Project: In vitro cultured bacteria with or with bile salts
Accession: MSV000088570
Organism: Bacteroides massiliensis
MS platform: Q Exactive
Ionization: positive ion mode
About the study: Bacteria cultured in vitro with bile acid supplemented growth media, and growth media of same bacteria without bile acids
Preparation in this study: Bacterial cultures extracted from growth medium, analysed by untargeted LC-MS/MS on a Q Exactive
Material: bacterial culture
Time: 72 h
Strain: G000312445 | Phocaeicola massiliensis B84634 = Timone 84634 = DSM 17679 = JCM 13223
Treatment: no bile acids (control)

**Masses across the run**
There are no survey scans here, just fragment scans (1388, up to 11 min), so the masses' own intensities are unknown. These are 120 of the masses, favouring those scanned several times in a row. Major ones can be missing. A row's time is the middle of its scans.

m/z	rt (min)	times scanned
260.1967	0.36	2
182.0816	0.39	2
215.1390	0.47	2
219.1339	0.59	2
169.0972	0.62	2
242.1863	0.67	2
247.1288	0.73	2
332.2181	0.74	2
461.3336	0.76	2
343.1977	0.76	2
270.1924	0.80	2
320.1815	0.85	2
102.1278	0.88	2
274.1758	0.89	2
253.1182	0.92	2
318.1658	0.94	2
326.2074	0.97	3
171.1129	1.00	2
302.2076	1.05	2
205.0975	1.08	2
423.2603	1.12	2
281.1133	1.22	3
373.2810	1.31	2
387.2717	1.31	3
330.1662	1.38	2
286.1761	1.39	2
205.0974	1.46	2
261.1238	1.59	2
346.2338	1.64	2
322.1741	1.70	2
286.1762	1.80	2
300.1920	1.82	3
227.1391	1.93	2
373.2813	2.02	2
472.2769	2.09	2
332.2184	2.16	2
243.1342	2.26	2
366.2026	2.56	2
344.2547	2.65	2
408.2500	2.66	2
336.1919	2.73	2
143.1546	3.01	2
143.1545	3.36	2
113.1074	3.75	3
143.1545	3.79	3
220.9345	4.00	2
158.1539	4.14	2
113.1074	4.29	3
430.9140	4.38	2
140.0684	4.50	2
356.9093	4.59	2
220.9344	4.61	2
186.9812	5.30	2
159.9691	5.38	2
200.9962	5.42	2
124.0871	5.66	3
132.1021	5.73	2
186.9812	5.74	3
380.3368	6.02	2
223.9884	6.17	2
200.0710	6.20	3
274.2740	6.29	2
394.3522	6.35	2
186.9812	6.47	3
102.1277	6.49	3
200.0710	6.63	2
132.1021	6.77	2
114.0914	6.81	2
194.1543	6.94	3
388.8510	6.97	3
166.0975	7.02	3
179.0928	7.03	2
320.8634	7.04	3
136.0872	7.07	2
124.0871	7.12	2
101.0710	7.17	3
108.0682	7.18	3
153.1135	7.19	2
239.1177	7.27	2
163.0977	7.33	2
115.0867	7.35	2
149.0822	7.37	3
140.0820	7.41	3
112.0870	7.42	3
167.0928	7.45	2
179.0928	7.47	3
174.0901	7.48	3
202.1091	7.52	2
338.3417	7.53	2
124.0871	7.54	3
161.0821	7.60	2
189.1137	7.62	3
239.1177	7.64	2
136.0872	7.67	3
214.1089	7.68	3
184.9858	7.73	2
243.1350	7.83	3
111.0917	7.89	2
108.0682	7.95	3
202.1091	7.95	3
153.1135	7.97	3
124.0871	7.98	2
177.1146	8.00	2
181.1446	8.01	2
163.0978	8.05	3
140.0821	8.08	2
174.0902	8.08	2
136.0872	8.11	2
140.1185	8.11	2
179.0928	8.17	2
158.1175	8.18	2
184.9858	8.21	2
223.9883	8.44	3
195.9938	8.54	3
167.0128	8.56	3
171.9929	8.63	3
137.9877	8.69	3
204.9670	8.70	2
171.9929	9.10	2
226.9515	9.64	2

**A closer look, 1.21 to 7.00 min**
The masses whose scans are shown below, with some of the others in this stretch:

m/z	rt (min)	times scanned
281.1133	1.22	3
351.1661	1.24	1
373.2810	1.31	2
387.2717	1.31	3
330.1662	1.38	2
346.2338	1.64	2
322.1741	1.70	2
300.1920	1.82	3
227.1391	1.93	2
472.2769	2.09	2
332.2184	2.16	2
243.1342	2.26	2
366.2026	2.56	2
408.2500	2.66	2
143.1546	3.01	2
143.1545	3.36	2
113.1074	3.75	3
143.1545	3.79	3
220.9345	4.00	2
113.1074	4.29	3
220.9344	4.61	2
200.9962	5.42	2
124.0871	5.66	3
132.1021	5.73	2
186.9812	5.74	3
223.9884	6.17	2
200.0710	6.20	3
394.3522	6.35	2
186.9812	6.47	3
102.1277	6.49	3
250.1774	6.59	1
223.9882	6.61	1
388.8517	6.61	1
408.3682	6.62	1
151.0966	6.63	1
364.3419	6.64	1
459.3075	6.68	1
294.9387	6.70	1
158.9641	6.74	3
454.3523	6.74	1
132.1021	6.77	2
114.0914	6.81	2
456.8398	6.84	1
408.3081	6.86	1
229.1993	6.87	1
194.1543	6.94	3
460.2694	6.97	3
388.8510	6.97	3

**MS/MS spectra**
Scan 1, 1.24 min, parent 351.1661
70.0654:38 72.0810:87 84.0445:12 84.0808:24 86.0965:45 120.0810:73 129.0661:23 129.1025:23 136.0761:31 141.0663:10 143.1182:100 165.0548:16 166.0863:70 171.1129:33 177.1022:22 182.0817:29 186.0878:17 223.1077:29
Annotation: C16H23N4O5+; most likely C16H22N4O5 as [M+H]+. No structure assigned. Confidence 0.75.
Candidates for C16H22N4O5 [M+H]+, with the chance of each: CC(N)C(=O)NCC(=O)NCC(=O)NC(Cc1ccccc1)C(=O)O (in silico) 0.21 | not listed 0.79
Peak assignments: 70.0654 C4H8N+ | 72.0810 C4H10N+ | 84.0445 C4H6NO+ | 84.0808 C5H10N+ | 86.0965 C5H12N+ | 120.0810 C8H10N+ | 129.0661 C5H9N2O2+ | 129.1025 C6H13N2O+ | 136.0761 C8H10NO+ | 141.0663 C6H9N2O2+ | 143.1182 C7H15N2O+ | 165.0548 C9H9O3+ | 166.0863 C9H12NO2+ | 171.1129 C8H15N2O2+ | 177.1022 C10H13N2O+ | 182.0817 C9H12NO3+ | 186.0878 C7H12N3O3+ | 223.1077 C11H15N2O3+

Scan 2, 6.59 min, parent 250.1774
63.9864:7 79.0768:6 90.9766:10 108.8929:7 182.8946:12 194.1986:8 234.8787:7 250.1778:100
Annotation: Best ion formula, uncertain: C13H25NNaO2+. This ion alone may not settle the call.

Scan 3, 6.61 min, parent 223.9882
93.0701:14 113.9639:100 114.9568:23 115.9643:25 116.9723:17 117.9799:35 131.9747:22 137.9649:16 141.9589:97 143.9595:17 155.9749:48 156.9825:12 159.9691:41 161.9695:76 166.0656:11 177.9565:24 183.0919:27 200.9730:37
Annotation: Likely inorganic or metal-containing ion. Confidence 0.80.

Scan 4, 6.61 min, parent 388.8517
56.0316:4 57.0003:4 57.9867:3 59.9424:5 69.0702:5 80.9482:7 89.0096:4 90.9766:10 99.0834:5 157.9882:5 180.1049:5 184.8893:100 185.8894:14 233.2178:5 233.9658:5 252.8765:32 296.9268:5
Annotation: Likely inorganic or metal-containing ion. Confidence 0.80.

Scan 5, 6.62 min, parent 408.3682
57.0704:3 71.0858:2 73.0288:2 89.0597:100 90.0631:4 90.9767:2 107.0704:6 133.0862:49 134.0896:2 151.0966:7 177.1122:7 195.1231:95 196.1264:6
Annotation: Tentatively 2-[2-[2-(2-tetradecoxyethoxy)ethoxy]ethoxy]ethanol, CCCCCCCCCCCCCCOCCOCCOCCOCCO or a related isomer (C22H46O5, [M+NH4]+). Confidence 0.64.
Peak assignments: 107.0704 C4H11O3+ | 151.0966 C6H15O4+ | 195.1231 C8H19O5+

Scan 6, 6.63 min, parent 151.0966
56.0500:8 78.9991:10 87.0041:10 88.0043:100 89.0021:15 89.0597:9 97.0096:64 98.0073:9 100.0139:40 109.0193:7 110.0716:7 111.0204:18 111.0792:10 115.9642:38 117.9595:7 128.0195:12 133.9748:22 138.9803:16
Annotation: Best ion formula, uncertain: C6H15O4+. Some main peaks are unassigned, so the spectrum may be mixed.

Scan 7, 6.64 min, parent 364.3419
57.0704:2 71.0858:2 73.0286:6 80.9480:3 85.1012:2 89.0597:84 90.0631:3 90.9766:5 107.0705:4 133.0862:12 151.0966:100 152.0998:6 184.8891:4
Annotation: Tentatively 2-[2-(2-tetradecoxyethoxy)ethoxy]ethanol, CCCCCCCCCCCCCCOCCOCCOCCO or a related isomer (C20H42O4, [M+NH4]+). Confidence 0.52. Class: Organooxygen compounds.
Peak assignments: 73.0286 C3H5O2+ | 107.0705 C4H11O3+ | 151.0966 C6H15O4+

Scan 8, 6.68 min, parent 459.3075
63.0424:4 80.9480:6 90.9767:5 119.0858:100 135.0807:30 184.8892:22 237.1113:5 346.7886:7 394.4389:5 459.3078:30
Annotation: C26H44NaO5+; most likely C26H44O5 as [M+Na]+. No structure assigned. This ion alone may not settle the call. Confidence 0.81.
Peak assignments: 119.0858 C9H11+ | 135.0807 C9H11O+ | 459.3078 C26H44NaO5+ (precursor)

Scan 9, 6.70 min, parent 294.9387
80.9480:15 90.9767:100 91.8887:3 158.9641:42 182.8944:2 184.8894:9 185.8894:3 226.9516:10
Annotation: Likely salt cluster ion. Confidence 0.80.

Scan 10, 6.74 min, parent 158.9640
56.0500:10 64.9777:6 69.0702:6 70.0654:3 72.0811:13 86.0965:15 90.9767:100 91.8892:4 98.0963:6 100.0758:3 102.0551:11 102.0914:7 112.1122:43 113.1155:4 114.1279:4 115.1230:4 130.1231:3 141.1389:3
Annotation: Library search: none. Formula: undetermined.

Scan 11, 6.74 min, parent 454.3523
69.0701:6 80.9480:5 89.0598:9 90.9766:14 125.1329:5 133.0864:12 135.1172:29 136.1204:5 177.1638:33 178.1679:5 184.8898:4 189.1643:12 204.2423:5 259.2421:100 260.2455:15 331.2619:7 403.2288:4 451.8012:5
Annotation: Comes out with scan 8, and together they fit one molecule, C26H44O5, as [M+Na]+ there and [M+NH4]+ here. That would make the ion C26H48NO5+.
Candidates for C26H44O5 [M+NH4]+, with the chance of each: CC(C)C1CCC2C(=CCC3C(C)(C(=O)OCCOCCOCCO)CCCC23C)C1 (in silico) 0.11 | not listed 0.89
Peak assignments: 69.0701 C5H9+ | 125.1329 C9H17+ | 135.1172 C10H15+ | 177.1638 C13H21+ | 189.1643 C14H21+ | 259.2421 C19H31+

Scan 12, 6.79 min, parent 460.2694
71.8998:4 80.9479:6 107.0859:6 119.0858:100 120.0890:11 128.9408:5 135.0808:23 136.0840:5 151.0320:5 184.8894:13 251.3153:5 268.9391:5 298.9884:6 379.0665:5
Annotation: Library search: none. Formula: undetermined. By mass alone: 135.0808 C9H11O+, 119.0858 C9H11+, 107.0859 C8H11+.

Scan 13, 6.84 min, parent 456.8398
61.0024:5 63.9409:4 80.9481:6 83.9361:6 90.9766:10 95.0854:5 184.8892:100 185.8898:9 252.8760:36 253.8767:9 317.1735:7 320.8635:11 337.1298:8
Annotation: Likely inorganic or metal-containing ion. Confidence 0.80.

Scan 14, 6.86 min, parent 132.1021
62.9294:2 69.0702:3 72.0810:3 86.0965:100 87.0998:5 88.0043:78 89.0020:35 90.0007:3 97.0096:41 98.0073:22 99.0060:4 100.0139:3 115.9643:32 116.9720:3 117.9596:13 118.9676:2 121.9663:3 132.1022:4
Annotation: Tentatively Leucine, CC(C)CC(N)C(=O)O or a related isomer (C6H13NO2, [M+H]+). Some main peaks are unassigned, so the spectrum may be mixed.

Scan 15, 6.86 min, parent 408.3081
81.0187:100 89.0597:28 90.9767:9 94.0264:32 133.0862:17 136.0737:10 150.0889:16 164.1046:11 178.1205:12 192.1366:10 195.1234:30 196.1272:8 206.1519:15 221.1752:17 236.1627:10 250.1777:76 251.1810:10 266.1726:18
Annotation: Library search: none. Formula: undetermined. By mass alone: 133.0862 C6H13O3+, 89.0597 C4H9O2+.

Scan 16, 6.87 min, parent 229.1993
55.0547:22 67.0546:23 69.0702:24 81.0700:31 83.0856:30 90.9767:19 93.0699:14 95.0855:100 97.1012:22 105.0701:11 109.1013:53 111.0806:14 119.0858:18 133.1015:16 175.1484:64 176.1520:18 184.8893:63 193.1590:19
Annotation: Composition C13H26NO2+; not identified further. What was isolated is the M+1 isotope of that ion. Confidence 0.98.

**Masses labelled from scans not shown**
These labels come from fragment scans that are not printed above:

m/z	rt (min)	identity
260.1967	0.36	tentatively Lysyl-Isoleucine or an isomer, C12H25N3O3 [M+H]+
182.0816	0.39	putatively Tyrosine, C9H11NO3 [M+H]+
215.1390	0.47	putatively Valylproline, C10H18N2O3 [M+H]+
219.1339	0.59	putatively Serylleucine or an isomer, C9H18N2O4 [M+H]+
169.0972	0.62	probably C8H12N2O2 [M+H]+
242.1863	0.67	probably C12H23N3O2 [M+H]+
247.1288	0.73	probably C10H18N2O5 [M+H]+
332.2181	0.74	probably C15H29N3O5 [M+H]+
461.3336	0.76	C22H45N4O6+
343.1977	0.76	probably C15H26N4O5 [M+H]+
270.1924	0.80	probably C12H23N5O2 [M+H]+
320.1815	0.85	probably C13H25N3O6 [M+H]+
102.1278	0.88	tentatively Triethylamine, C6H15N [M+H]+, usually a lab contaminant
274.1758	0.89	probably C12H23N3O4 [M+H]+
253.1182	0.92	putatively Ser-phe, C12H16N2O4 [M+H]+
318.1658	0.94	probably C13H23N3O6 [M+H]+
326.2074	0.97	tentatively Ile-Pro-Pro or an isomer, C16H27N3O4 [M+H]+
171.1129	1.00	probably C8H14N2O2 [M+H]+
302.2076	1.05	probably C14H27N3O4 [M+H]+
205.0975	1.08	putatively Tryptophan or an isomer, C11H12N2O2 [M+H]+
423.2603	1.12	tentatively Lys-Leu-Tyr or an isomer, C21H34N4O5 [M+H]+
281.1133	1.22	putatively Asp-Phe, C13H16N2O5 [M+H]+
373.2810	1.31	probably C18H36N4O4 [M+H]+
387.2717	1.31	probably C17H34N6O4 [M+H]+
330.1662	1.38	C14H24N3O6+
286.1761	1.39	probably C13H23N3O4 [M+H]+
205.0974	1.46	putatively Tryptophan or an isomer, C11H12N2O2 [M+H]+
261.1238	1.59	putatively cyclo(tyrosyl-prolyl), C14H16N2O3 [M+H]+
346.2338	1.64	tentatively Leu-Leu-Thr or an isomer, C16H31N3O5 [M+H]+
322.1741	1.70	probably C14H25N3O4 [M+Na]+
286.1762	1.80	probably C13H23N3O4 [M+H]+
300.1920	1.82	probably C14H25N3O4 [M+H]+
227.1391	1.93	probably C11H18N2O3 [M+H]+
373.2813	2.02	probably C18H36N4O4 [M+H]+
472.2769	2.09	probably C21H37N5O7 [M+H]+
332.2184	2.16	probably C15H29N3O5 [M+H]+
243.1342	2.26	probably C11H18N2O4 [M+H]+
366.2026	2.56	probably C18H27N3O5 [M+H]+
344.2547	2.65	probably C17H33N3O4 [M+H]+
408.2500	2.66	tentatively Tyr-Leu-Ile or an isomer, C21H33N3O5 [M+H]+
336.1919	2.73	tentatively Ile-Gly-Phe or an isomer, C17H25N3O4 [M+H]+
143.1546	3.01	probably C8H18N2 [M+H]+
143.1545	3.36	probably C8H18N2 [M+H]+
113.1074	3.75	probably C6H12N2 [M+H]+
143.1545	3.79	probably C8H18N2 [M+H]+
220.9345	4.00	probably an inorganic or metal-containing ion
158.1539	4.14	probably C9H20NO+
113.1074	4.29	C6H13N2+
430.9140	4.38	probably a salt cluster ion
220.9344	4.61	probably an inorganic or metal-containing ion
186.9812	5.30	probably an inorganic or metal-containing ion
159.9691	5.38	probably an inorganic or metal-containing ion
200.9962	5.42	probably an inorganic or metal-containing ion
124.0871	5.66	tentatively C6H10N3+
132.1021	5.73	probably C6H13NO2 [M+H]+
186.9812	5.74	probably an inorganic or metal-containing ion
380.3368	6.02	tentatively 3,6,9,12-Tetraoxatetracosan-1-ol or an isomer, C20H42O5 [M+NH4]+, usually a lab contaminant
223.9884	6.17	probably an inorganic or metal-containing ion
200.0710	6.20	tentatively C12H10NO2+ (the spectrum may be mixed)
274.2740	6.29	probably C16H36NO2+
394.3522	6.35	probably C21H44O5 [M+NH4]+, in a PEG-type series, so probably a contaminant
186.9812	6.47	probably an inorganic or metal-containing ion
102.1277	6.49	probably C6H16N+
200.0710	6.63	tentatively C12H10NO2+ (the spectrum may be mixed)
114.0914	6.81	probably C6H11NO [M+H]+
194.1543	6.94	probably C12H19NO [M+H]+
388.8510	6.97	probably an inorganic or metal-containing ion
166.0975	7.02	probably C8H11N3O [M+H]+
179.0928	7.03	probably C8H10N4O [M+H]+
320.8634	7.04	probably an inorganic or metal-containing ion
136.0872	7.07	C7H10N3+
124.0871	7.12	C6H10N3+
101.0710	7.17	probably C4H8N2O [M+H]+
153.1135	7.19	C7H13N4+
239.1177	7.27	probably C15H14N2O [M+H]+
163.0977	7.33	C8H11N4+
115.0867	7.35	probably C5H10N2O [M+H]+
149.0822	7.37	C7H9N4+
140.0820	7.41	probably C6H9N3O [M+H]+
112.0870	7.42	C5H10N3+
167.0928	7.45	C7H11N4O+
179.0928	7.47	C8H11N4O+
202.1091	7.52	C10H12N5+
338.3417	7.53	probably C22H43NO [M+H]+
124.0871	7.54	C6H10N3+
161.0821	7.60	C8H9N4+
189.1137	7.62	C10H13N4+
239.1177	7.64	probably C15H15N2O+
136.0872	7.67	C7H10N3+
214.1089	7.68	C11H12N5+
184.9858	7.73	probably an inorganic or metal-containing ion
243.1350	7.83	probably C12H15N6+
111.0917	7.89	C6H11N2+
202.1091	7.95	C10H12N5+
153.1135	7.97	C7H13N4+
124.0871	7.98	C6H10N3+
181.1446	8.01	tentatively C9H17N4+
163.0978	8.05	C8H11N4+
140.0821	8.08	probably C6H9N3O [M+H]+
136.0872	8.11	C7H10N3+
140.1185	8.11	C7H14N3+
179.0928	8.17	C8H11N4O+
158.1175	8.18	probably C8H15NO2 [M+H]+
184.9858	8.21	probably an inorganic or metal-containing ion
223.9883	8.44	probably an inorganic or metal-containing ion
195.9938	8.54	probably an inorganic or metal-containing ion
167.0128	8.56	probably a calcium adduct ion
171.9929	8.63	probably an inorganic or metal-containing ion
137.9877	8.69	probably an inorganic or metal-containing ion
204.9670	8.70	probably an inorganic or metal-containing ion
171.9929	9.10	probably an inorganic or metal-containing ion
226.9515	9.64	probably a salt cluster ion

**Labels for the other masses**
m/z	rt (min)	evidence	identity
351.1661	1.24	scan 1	probably C16H22N4O5 [M+H]+
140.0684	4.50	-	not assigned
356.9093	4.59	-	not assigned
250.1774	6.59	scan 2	tentatively C13H25NNaO2+
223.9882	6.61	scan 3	probably an inorganic or metal-containing ion
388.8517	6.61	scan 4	probably an inorganic or metal-containing ion
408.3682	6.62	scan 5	tentatively 2-[2-[2-(2-tetradecoxyethoxy)ethoxy]ethoxy]ethanol or an isomer, C22H46O5 [M+NH4]+, usually a lab contaminant
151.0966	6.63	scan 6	tentatively C6H15O4+ (the spectrum may be mixed)
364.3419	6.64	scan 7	tentatively 2-[2-(2-tetradecoxyethoxy)ethoxy]ethanol or an isomer, C20H42O4 [M+NH4]+, usually a lab contaminant
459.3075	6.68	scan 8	probably C26H44O5 [M+Na]+
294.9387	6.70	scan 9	probably a salt cluster ion
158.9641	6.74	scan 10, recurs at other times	not assigned (perhaps background, or a peak's tail)
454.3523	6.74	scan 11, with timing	probably [M+NH4]+ of the molecule that gives 459.3075 (C26H44O5)
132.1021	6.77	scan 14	tentatively Leucine or an isomer, C6H13NO2 [M+H]+ (the spectrum may be mixed)
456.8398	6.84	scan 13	probably an inorganic or metal-containing ion
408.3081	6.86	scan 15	not assigned
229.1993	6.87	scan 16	perhaps an isotope peak of C13H26NO2+
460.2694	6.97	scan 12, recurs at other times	not assigned (perhaps background, or a peak's tail)
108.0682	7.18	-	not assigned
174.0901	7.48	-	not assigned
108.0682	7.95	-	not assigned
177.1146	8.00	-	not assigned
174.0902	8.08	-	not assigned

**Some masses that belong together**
- At 6.68 min, 2 masses probably come from one molecule, C26H44O5: 459.3075 [M+Na]+ and 454.3523 [M+NH4]+.